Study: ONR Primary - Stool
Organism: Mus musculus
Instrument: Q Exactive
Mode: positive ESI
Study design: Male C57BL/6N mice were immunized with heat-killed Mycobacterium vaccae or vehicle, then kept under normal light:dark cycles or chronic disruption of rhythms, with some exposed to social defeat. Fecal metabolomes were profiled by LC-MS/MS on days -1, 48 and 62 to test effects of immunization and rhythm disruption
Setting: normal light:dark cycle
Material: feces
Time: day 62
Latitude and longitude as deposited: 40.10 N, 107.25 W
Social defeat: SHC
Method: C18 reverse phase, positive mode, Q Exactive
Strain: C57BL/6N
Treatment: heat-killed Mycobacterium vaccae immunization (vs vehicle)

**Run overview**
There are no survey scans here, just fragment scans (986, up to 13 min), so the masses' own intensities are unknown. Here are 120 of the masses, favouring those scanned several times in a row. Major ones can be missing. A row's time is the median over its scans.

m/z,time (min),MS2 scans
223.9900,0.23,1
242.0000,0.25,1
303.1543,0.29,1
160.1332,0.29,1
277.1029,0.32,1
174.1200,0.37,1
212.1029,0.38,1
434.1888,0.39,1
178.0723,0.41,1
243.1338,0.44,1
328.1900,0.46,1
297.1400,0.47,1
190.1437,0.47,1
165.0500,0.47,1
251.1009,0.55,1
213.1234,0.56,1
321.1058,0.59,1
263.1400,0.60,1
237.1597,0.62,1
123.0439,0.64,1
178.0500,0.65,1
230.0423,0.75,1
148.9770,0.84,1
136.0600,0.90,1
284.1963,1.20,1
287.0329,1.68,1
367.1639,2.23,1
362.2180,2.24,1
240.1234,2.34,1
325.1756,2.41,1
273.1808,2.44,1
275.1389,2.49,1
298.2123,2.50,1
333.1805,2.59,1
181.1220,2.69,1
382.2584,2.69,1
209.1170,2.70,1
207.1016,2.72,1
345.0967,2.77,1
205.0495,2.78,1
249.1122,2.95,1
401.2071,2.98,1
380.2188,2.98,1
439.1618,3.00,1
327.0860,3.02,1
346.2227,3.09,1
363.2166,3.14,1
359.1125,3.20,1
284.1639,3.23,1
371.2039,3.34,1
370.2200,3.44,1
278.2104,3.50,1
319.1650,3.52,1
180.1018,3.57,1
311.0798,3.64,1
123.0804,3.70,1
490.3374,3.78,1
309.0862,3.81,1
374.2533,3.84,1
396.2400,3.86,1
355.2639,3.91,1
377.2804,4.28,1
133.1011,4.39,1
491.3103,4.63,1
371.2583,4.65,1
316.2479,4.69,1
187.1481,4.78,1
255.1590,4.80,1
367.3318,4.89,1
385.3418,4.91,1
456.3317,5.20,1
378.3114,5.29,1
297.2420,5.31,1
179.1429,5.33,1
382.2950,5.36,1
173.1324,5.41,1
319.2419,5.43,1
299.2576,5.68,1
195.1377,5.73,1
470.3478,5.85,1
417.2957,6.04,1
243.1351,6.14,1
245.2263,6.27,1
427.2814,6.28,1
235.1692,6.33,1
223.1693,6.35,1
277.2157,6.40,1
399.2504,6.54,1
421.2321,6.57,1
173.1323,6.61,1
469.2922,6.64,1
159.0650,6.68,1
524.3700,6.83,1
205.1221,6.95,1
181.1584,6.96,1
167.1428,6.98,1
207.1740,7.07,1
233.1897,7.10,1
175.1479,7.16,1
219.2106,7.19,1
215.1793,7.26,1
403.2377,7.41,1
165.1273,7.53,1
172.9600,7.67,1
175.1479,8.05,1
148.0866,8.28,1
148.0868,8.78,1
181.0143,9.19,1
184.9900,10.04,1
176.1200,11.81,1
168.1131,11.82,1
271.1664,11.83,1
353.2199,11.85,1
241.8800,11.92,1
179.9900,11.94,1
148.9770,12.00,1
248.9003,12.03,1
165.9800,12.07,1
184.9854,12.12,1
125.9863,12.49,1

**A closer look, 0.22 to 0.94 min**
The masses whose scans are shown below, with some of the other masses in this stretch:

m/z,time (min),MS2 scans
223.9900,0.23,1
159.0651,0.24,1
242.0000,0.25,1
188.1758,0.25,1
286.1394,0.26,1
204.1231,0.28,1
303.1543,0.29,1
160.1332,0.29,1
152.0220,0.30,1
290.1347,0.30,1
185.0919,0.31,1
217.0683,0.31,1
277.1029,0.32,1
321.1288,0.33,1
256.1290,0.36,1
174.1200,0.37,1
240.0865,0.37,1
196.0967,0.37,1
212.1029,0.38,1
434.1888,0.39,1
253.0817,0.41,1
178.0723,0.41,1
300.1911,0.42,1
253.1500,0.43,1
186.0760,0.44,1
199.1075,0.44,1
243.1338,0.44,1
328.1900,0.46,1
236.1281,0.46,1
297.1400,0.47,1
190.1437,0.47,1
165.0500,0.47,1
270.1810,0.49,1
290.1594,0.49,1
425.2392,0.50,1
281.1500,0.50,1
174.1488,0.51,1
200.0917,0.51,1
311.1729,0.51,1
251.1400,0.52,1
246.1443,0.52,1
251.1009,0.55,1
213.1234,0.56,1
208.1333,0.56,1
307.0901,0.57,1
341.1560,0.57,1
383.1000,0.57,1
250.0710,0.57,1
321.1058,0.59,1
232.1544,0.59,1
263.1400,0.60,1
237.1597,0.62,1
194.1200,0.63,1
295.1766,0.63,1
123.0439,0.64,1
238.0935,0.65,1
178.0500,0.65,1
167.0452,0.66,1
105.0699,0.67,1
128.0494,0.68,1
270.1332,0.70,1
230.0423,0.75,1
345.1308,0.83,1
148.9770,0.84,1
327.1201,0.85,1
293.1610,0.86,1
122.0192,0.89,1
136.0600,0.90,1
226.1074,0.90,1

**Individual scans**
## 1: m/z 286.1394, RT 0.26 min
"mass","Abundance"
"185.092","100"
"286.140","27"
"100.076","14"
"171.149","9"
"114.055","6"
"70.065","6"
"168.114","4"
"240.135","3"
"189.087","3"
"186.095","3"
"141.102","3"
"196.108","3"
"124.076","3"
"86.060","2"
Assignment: The ion is C12H20N3O5+. Class: Carboxylic acids and derivatives.
Peaks:
- 286.140 C12H20N3O5+ (precursor)
- 185.092 C8H13N2O3+
- 171.149 C9H19N2O+
- 168.114 C8H14N3O+
- 114.055 C5H8NO2+
- 100.076 C5H10NO+
- 70.065 C4H8N+

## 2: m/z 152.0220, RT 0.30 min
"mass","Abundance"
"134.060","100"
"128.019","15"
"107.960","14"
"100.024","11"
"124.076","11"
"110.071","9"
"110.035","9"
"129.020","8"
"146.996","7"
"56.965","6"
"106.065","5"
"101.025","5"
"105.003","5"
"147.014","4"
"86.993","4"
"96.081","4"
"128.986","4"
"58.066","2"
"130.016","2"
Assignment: Not annotated.

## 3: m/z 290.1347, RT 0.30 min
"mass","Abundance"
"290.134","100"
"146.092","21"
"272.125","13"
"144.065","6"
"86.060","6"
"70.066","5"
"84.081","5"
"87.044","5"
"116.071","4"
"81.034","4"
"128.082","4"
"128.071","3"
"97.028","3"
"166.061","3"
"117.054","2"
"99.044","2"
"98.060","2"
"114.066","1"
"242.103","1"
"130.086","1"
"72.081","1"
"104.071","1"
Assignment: Ion C11H20N3O6+; neutral C11H19N3O6, RDBE 4; structure open.
Peaks:
- 290.134 C11H20N3O6+ (precursor)
- 272.125 C11H18N3O5+
- 146.092 C5H12N3O2+
- 144.065 C6H10NO3+
- 130.086 C6H12NO2+
- 128.082 C5H10N3O+
- 128.071 C6H10NO2+
- 117.054 C5H9O3+
- 116.071 C5H10NO2+
- 114.066 C4H8N3O+
- 104.071 C4H10NO2+
- 99.044 C5H7O2+
- 98.060 C5H8NO+
- 97.028 C5H5O2+
- 87.044 C4H7O2+
- 86.060 C4H8NO+
- 84.081 C5H10N+
- 81.034 C5H5O+
- 72.081 C4H10N+
- 70.066 C4H8N+

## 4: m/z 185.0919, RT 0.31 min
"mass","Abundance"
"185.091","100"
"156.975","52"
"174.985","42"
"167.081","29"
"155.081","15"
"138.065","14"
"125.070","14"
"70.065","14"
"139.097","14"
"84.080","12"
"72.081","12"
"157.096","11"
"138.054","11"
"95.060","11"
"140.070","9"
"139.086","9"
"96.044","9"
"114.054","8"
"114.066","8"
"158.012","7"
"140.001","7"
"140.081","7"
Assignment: Likely formula C8H12N2O3 ([M+H]+, ion C8H13N2O3+).

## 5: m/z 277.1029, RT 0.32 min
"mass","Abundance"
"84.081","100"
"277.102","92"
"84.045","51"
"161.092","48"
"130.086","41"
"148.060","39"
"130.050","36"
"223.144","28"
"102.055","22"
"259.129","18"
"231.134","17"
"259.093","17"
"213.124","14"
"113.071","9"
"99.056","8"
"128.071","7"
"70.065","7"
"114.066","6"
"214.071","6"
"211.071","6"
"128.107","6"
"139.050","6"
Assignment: Likely formula C10H16N2O7 ([M+H]+, ion C10H17N2O7+). Class: Carboxylic acids and derivatives.
Peaks:
- 277.102 C10H17N2O7+ (precursor)
- 259.093 C10H15N2O6+
- 214.071 C9H12NO5+
- 211.071 C9H11N2O4+
- 161.092 C6H13N2O3+
- 148.060 C5H10NO4+
- 139.050 C6H7N2O2+
- 130.086 C6H12NO2+
- 130.050 C5H8NO3+
- 128.107 C7H14NO+
- 128.071 C6H10NO2+
- 113.071 C5H9N2O+
- 102.055 C4H8NO2+
- 99.056 C4H7N2O+
- 84.081 C5H10N+
- 84.045 C4H6NO+
- 70.065 C4H8N+
Chance of each structure for C10H16N2O7 [M+H]+:
- .gamma.-Glutamyl-L-glutamic Acid, NC(CCC(=O)NC(CCC(=O)O)C(=O)O)C(=O)O: 11%
- Glu-glu, NC(CCC(=O)O)C(=O)NC(CCC(=O)O)C(=O)O: 6%
- something else: 83%

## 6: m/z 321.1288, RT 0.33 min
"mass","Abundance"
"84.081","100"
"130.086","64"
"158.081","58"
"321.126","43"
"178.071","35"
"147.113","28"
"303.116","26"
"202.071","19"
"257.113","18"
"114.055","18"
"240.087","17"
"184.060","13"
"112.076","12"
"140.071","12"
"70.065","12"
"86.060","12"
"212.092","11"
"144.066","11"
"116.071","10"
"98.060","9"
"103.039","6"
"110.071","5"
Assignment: Likely formula C12H20N2O8 ([M+H]+, ion C12H21N2O8+). Class: Carboxylic acids and derivatives.
Peaks:
- 321.126 C12H21N2O8+ (precursor)
- 257.113 C11H17N2O5+
- 240.087 C11H14NO5+
- 212.092 C10H14NO4+
- 202.071 C8H12NO5+
- 184.060 C8H10NO4+
- 178.071 C6H12NO5+
- 158.081 C7H12NO3+
- 147.113 C6H15N2O2+
- 144.066 C6H10NO3+
- 140.071 C7H10NO2+
- 130.086 C6H12NO2+
- 116.071 C5H10NO2+
- 114.055 C5H8NO2+
- 112.076 C6H10NO+
- 103.039 C4H7O3+
- 98.060 C5H8NO+
- 86.060 C4H8NO+
- 84.081 C5H10N+
- 70.065 C4H8N+
Chance of each structure for C12H20N2O8 [M+H]+:
- Mugineic acid, O=C(O)C(O)CCNC(C(=O)O)C(O)CN1CCC1C(=O)O: 14%
- something else: 86%

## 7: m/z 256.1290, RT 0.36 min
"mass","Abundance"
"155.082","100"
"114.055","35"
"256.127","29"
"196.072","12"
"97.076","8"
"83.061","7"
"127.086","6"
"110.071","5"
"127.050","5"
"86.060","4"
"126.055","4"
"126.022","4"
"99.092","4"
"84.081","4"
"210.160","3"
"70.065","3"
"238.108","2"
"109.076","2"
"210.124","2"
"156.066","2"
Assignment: The ion is C11H18N3O4+. Class: Carboxylic acids and derivatives.
Peaks:
- 256.127 C11H18N3O4+ (precursor)
- 196.072 C8H10N3O3+
- 155.082 C7H11N2O2+
- 127.086 C6H11N2O+
- 127.050 C5H7N2O2+
- 114.055 C5H8NO2+
- 110.071 C5H8N3+
- 97.076 C5H9N2+
- 86.060 C4H8NO+
- 83.061 C4H7N2+

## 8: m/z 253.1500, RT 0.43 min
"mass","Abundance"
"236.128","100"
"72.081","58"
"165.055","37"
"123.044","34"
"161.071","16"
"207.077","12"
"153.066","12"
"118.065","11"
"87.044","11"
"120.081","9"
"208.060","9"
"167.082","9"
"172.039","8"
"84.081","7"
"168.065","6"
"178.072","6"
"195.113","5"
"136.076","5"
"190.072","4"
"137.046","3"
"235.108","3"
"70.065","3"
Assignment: Fragments with one fitting formula: 84.081 C5H10N+, 72.081 C4H10N+.

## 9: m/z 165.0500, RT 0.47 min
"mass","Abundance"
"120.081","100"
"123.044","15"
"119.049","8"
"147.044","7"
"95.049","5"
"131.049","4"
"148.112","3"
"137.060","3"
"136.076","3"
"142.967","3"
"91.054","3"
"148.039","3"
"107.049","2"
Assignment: Unassigned.

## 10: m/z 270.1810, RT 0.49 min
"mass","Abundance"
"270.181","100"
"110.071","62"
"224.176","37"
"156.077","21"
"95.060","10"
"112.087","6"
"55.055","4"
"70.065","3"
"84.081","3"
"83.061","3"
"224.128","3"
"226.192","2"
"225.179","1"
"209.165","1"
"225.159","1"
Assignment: Level 3: related to the [M+H]+ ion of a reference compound, CCCCCC(CC)NC(Cc1cnc[nH]1)C(=O)O, with +O -CH2 (+1.9793 Da). Likely C13H23N3O3, observed as [M+H]+. The scaffold is a hypothesis.
Peaks:
- 270.181 C13H24N3O3+ (precursor)
- 226.192 C12H24N3O+
- 224.176 C12H22N3O+
- 156.077 C6H10N3O2+
- 112.087 C5H10N3+
- 110.071 C5H8N3+
- 95.060 C5H7N2+
- 83.061 C4H7N2+

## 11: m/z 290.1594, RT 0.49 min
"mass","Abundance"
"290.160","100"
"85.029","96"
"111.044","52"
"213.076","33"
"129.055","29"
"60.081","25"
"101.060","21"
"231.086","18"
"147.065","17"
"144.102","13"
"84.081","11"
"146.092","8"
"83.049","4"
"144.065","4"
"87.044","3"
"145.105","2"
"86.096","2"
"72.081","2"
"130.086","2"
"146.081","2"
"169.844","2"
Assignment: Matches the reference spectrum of CAR 6:1;O2: C13H23NO6, ion [M+H]+. Belongs to acylcarnitine.
Peaks:
- 290.160 C13H24NO6+ (precursor)
- 231.086 C10H15O6+
- 213.076 C10H13O5+
- 144.102 C7H14NO2+
- 129.055 C6H9O3+
- 111.044 C6H7O2+
- 101.060 C5H9O2+
- 85.029 C4H5O2+
- 83.049 C5H7O+
- 60.081 C3H10N+

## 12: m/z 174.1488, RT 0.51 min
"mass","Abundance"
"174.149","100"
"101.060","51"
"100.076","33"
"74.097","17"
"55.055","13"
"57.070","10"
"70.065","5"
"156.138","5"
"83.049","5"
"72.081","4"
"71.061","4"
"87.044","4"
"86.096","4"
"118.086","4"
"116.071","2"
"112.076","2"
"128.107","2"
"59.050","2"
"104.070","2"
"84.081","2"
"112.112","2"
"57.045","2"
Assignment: Likely formula C9H19NO2 ([M+H]+, ion C9H20NO2+).
Peaks:
- 174.149 C9H20NO2+ (precursor)
- 156.138 C9H18NO+
- 118.086 C5H12NO2+
- 116.071 C5H10NO2+
- 101.060 C5H9O2+
- 100.076 C5H10NO+
- 87.044 C4H7O2+
- 86.096 C5H12N+
- 83.049 C5H7O+
- 74.097 C4H12N+
- 72.081 C4H10N+
- 70.065 C4H8N+
- 57.070 C4H9+
- 55.055 C4H7+

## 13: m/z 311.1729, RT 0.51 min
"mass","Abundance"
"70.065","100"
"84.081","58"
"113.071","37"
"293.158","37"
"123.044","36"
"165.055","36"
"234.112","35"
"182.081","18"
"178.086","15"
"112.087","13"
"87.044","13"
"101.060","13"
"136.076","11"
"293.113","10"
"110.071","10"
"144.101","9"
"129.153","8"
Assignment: Fragments with one fitting formula: 136.076 C8H10NO+, 123.044 C7H7O2+, 113.071 C5H9N2O+, 112.087 C5H10N3+, 110.071 C5H8N3+, 101.060 C5H9O2+, 87.044 C4H7O2+, 84.081 C5H10N+, 70.065 C4H8N+.

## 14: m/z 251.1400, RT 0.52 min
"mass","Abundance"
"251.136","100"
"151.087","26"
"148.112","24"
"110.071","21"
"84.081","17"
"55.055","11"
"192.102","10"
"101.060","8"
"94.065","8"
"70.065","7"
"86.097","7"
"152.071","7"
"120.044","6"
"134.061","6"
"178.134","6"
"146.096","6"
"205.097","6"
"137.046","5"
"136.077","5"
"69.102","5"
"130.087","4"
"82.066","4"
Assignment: Losses from the precursor: C2H6O to 205.097. Fragments with one fitting formula: 152.071 C8H10NO2+, 151.087 C8H11N2O+, 148.112 C10H14N+, 146.096 C10H12N+, 130.087 C6H12NO2+, 101.060 C5H9O2+, 94.065 C6H8N+, 86.097 C5H12N+, 84.081 C5H10N+, 82.066 C5H8N+, 70.065 C4H8N+, 55.055 C4H7+.

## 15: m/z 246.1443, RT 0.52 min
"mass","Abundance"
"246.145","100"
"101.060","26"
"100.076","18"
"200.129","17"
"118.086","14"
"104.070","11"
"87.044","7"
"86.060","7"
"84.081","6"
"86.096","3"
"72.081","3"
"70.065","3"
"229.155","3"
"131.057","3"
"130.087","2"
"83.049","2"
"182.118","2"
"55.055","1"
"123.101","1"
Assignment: The ion is C10H20N3O4+.
Peaks:
- 246.145 C10H20N3O4+ (precursor)
- 130.087 C6H12NO2+
- 118.086 C5H12NO2+
- 104.070 C4H10NO2+
- 101.060 C5H9O2+
- 100.076 C5H10NO+
- 87.044 C4H7O2+
- 86.096 C5H12N+
- 86.060 C4H8NO+
- 84.081 C5H10N+
- 83.049 C5H7O+
- 72.081 C4H10N+
- 70.065 C4H8N+
- 55.055 C4H7+

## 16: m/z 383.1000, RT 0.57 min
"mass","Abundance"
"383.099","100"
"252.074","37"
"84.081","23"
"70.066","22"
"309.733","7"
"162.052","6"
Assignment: Fragments with one fitting formula: 84.081 C5H10N+, 70.066 C4H8N+. Ranked ion formulas (unconfirmed): C17H20ClN2O6+, score 0.29.

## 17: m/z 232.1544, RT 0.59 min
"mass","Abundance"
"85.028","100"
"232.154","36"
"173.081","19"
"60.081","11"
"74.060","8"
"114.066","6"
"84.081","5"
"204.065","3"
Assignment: Lipid CAR 4:0 (C11H22NO4, [M]+), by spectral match. The spectrum gives chain length, not branching or attachment site. Class: acylcarnitine.
Peaks:
- 232.154 C11H22NO4+ (precursor)
- 173.081 C8H13O4+
- 85.028 C4H5O2+
- 60.081 C3H10N+

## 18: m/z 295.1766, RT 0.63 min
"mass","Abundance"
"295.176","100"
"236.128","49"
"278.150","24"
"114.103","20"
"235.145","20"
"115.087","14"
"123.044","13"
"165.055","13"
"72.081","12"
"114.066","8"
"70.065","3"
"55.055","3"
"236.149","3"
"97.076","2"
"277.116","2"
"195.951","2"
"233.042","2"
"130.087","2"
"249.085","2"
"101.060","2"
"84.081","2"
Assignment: Likely formula C14H22N4O3 ([M+H]+, ion C14H23N4O3+).
Peaks:
- 295.176 C14H23N4O3+ (precursor)
- 278.150 C14H20N3O3+
- 236.128 C13H18NO3+
- 235.145 C13H19N2O2+
- 165.055 C9H9O3+
- 123.044 C7H7O2+
- 115.087 C5H11N2O+
- 114.103 C5H12N3+
- 114.066 C4H8N3O+
- 97.076 C5H9N2+
- 72.081 C4H10N+
- 70.065 C4H8N+
- 55.055 C4H7+
Chance of each structure for C14H22N4O3 [M+H]+:
- N=C(N)NCCCCNC(=O)CCc1cc(O)cc(O)c1 (in silico): 17%
- something else: 83%

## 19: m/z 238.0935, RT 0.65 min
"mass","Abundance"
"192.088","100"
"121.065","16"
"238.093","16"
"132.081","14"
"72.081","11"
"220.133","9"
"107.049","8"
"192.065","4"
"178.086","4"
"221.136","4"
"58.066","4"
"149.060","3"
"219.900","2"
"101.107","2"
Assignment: Tentative composition C9H12N5O3+.
Peaks:
- 238.093 C9H12N5O3+ (precursor)
- 192.088 C8H10N5O+
Chance of each structure for C9H11N5O3 [M+H]+:
- Sepiapterin, CC(O)C(=O)C1=Nc2c([nH]c(N)nc2=O)NC1: 23%
- something else: 77%

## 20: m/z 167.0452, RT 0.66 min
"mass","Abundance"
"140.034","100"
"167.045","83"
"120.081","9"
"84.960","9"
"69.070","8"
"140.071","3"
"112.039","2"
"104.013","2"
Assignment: Likely formula C7H6N2O3 ([M+H]+, ion C7H7N2O3+). Class: Pyridines and derivatives.
Peaks:
- 167.045 C7H7N2O3+ (precursor)
- 140.034 C6H6NO3+

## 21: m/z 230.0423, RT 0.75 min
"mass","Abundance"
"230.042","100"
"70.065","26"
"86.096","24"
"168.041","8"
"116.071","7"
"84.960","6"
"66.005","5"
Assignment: Tentative composition C10H9NNaO4+. Another ion of the same compound would help confirm this.

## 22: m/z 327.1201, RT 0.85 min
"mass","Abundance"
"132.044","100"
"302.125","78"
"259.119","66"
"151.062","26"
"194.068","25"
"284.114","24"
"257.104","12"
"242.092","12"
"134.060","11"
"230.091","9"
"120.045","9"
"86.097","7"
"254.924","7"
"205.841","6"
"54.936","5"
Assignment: Losses from the precursor: HNCO to 284.114. Fragments with one fitting formula: 151.062 C6H7N4O+, 86.097 C5H12N+.

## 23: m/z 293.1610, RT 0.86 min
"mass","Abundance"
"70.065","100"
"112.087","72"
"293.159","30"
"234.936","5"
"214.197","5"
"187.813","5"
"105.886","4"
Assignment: Likely formula C14H20N4O3 ([M+H]+, ion C14H21N4O3+). A better scan would help confirm this.
Peaks:
- 293.159 C14H21N4O3+ (precursor)
- 112.087 C5H10N3+
- 70.065 C4H8N+

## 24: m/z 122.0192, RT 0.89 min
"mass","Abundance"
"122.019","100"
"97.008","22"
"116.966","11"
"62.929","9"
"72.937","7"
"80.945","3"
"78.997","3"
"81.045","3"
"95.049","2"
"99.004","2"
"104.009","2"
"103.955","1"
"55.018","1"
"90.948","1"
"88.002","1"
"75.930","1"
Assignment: Not annotated.

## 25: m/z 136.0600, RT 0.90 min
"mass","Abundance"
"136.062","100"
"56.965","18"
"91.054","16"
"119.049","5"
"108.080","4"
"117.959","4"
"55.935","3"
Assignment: Not annotated.

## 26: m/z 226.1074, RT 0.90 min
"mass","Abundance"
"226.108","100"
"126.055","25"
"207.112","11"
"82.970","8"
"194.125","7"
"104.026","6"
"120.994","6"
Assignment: The ion is C11H16NO4+. A better scan would help confirm this.

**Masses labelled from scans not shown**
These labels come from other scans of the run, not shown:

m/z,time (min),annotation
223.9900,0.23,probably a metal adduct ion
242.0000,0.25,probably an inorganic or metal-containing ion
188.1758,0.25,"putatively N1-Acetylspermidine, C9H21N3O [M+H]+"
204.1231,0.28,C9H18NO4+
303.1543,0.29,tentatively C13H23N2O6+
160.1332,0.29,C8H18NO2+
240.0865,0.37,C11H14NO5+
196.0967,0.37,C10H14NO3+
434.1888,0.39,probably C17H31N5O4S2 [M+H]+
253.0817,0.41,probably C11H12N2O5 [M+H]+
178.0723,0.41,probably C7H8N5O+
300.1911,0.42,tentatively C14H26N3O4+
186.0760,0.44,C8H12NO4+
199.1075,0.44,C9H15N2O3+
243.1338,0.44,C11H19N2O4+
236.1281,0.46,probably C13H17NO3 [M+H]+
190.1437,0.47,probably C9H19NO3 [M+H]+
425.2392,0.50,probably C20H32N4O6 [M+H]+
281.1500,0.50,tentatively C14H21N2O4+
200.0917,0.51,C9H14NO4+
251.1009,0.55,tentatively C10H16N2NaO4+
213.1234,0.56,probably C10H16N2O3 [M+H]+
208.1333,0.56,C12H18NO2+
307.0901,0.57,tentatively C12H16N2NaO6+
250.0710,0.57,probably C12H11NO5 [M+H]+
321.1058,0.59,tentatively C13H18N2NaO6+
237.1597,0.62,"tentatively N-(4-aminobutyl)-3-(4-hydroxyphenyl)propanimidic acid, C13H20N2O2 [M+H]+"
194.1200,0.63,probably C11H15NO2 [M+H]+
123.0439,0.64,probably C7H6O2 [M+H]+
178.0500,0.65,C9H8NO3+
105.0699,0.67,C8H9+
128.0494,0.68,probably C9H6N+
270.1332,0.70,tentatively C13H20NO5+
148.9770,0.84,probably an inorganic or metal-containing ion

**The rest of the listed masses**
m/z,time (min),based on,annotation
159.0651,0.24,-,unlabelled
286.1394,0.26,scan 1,C12H20N3O5+
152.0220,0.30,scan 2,unlabelled
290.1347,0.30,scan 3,C11H20N3O6+
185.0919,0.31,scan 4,probably C8H12N2O3 [M+H]+
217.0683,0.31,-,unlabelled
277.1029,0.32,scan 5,probably C10H16N2O7 [M+H]+
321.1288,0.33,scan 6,probably C12H20N2O8 [M+H]+
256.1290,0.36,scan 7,C11H18N3O4+
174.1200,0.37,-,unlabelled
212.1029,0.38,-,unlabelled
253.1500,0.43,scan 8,unlabelled
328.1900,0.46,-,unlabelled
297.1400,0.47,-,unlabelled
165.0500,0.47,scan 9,unlabelled
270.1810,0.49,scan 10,probably C13H23N3O3 [M+H]+
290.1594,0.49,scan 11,"putatively CAR 6:1;O2, C13H23NO6 [M+H]+"
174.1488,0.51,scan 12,probably C9H19NO2 [M+H]+
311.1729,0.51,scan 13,unlabelled
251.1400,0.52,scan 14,unlabelled
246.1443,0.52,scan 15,C10H20N3O4+
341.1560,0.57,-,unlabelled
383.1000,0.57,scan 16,unlabelled
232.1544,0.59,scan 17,"putatively CAR 4:0, C11H22NO4 [M]+"
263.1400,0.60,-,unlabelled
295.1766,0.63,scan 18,probably C14H22N4O3 [M+H]+
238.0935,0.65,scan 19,tentatively C9H12N5O3+
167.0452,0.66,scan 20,probably C7H6N2O3 [M+H]+
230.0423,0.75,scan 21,tentatively C10H9NNaO4+
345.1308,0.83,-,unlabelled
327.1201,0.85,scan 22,unlabelled
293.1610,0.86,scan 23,probably C14H20N4O3 [M+H]+
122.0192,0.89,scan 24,unlabelled
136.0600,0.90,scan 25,unlabelled
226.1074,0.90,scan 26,probably C11H16NO4+